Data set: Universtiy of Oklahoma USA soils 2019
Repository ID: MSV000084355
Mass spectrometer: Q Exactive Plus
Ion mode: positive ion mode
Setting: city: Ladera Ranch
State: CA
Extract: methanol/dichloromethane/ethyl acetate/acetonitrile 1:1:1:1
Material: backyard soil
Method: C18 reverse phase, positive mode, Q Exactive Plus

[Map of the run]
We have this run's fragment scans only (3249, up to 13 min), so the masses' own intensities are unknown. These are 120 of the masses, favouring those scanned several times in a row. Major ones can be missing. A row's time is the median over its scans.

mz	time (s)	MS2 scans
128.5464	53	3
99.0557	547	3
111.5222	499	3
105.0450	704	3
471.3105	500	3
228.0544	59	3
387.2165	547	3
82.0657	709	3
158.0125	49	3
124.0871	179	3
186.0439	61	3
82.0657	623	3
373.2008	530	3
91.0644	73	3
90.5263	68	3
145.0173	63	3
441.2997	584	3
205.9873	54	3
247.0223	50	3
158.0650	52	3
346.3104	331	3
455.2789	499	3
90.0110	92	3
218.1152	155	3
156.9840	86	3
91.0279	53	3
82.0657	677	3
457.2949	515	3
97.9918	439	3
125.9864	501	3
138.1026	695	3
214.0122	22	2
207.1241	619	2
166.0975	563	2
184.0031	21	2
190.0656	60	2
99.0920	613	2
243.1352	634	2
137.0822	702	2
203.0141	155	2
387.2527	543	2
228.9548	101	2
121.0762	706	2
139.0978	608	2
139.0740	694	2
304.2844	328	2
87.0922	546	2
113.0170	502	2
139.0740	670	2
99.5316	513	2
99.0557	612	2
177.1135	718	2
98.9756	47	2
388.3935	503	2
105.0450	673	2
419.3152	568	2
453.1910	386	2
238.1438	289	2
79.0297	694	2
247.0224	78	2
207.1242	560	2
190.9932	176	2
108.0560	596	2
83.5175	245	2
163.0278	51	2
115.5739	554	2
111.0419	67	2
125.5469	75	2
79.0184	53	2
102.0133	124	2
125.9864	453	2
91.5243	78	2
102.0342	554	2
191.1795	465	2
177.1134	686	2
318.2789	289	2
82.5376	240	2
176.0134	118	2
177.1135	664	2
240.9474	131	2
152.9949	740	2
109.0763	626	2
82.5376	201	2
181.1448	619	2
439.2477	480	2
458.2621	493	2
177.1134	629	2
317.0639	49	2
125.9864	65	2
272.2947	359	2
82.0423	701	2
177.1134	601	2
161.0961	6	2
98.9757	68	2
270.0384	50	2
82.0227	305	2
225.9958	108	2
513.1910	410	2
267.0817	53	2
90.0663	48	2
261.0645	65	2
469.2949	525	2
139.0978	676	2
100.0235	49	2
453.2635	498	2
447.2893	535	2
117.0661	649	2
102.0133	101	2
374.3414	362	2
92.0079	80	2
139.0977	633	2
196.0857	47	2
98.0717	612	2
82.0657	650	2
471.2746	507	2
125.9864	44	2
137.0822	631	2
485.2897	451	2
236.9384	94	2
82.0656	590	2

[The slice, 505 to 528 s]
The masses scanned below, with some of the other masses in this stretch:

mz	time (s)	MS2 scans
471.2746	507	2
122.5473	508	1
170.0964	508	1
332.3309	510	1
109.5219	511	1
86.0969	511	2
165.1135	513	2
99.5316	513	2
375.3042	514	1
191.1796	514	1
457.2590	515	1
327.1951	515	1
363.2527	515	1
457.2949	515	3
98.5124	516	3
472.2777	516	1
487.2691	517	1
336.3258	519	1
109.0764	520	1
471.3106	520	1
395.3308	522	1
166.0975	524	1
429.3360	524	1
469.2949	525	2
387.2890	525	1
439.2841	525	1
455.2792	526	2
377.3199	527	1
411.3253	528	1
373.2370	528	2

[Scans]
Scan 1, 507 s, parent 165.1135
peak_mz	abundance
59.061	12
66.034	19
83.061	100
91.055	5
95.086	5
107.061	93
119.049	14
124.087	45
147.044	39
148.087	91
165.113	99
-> Ion formula C8H13N4+; adduct and structure open.

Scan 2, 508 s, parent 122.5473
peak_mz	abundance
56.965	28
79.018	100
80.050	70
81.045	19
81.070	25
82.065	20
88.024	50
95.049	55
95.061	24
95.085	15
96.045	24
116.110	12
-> Unknown.

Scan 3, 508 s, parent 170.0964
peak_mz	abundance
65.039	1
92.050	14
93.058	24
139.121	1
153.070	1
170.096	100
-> Ion formula C12H12N+; adduct and structure open. Likely class: Benzene and substituted derivatives.

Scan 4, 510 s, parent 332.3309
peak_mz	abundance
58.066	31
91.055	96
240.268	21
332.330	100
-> [M]+ of C23H42N; probably Benzyl-dimethyl-tetradecylammonium, CCCCCCCCCCCCCC[N+](C)(C)Cc1ccccc1 or a near isomer. Likely class: Benzene and substituted derivatives.

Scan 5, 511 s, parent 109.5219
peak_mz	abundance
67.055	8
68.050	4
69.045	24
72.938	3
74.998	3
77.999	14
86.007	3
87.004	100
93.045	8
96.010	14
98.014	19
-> No confident match or formula.

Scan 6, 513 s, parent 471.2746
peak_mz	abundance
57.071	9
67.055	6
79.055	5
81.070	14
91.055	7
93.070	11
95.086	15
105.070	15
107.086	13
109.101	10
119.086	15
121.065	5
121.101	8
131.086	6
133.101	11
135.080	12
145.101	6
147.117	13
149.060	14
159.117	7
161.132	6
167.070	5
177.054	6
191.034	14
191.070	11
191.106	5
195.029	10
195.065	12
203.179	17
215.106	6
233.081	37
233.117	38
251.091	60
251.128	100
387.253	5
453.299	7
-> C28H39O6+; most likely C28H38O6 as [M+H]+. No structure assigned.

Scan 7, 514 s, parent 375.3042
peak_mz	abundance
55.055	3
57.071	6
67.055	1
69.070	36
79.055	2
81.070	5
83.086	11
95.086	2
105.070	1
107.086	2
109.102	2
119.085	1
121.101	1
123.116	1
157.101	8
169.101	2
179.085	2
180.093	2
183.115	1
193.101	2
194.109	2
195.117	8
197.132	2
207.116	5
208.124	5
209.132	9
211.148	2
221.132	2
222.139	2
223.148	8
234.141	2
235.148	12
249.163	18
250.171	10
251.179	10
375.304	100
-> Ion formula C28H39+; adduct and structure open.

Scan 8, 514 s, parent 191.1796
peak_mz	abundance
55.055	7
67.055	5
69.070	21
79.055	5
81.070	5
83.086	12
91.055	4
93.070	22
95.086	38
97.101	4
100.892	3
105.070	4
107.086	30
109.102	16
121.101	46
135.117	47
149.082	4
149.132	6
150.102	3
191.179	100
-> Ion formula C14H23+; adduct and structure open.

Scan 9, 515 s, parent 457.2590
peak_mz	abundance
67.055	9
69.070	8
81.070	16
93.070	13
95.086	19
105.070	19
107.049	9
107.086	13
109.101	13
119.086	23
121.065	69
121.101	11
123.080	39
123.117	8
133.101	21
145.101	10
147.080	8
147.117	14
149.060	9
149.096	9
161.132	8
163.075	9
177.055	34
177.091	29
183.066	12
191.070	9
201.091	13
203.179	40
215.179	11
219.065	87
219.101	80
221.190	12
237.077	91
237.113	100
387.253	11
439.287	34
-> By mass alone: 133.101 C10H13+, 123.080 C8H11O+, 121.065 C8H9O+, 119.086 C9H11+, 95.086 C7H11+. Candidate ion formulas, none certain: C27H37O6+ 0.70.

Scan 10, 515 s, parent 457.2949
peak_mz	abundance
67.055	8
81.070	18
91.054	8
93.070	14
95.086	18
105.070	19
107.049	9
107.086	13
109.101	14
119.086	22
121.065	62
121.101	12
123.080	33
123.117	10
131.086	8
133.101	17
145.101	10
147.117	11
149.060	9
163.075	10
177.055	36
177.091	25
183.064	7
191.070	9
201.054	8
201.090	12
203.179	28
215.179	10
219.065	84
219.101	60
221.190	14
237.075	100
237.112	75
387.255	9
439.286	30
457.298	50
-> Ion formula C28H41O5+; adduct and structure open.

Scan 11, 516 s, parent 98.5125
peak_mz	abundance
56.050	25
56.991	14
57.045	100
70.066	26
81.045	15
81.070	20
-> No confident match or formula.

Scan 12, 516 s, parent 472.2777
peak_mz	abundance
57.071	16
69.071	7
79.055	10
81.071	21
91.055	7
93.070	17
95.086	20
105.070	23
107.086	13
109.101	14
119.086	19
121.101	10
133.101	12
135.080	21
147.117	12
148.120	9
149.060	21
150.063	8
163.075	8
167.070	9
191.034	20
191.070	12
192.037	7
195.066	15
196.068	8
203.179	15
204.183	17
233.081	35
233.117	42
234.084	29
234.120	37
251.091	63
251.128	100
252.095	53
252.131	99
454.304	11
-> Ion formula C28H39O6+; adduct and structure open. The selected precursor is its M+1 isotope peak.

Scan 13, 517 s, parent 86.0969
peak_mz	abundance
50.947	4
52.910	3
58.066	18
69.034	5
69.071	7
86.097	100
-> Neutral losses: NH3 to 69.071, C2H4 to 58.066. Ion formula probably C5H12N+.
Ranked candidates for C5H11N [M+H]+: 2-ethyl-3-methylaziridine, CCC1NC1C (0.19); 1-propan-2-ylaziridine, CC(C)N1CC1 (0.04); something else (0.77)

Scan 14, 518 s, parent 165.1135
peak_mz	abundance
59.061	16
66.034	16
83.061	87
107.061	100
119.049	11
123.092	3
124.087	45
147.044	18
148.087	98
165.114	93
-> Ion formula C8H13N4+; adduct and structure open.

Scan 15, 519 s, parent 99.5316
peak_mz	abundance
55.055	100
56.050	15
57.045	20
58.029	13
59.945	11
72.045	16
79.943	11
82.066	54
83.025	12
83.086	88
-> No annotation.

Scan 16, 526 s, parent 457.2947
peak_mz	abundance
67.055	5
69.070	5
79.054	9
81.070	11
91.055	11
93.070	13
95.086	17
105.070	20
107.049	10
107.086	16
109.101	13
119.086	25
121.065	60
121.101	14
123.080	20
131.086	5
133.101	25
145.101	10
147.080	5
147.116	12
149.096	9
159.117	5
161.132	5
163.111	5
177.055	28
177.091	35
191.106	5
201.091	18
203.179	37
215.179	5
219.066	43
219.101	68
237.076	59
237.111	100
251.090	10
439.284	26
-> Neutral losses: H2O to 439.284. Ion formula C28H41O5+; adduct and structure open.

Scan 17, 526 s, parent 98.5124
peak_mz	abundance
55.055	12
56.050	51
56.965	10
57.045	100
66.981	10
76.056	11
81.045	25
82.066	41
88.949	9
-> Unknown.

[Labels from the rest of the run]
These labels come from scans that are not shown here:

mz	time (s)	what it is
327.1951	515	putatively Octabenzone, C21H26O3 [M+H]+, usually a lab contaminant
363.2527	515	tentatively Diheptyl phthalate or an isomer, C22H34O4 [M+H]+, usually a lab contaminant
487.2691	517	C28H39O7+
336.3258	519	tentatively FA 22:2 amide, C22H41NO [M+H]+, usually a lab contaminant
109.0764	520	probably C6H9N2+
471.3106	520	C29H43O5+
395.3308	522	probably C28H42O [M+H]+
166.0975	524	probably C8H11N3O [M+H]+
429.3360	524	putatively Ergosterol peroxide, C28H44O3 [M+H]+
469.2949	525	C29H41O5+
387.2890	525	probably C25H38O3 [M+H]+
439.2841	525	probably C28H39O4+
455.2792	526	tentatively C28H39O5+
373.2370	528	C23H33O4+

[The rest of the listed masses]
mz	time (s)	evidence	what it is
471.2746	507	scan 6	probably C28H38O6 [M+H]+
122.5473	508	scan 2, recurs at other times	unlabelled (perhaps background, or a peak's tail)
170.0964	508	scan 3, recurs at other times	C12H12N+ (perhaps background, or a peak's tail)
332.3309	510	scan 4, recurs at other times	likely Benzyl-dimethyl-tetradecylammonium or an isomer, C23H42N [M]+, usually a lab contaminant (perhaps background, or a peak's tail)
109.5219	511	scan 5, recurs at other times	unlabelled (perhaps background, or a peak's tail)
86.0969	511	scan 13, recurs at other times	tentatively C5H12N+ (perhaps background, or a peak's tail)
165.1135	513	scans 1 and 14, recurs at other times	C8H13N4+ (perhaps background, or a peak's tail)
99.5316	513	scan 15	unlabelled
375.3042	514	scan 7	C28H39+
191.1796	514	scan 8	C14H23+
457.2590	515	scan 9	unlabelled
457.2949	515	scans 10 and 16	C28H41O5+
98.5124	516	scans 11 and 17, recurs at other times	unlabelled (perhaps background, or a peak's tail)
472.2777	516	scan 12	perhaps an isotope peak of C28H39O6+
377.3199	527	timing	probably [M+H-H2O]+ of the molecule that gives 395.3308 (C28H42O)
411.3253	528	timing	probably [M+H-H2O]+ of the molecule that gives 429.3360 (putatively Ergosterol peroxide)

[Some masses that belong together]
- At 522 s, 2 masses probably come from one molecule, C28H42O: 395.3308 [M+H]+ and 377.3199 [M+H-H2O]+.
- At 524 s, 2 masses probably come from one molecule, putatively Ergosterol peroxide (C28H44O3): 429.3360 [M+H]+ and 411.3253 [M+H-H2O]+.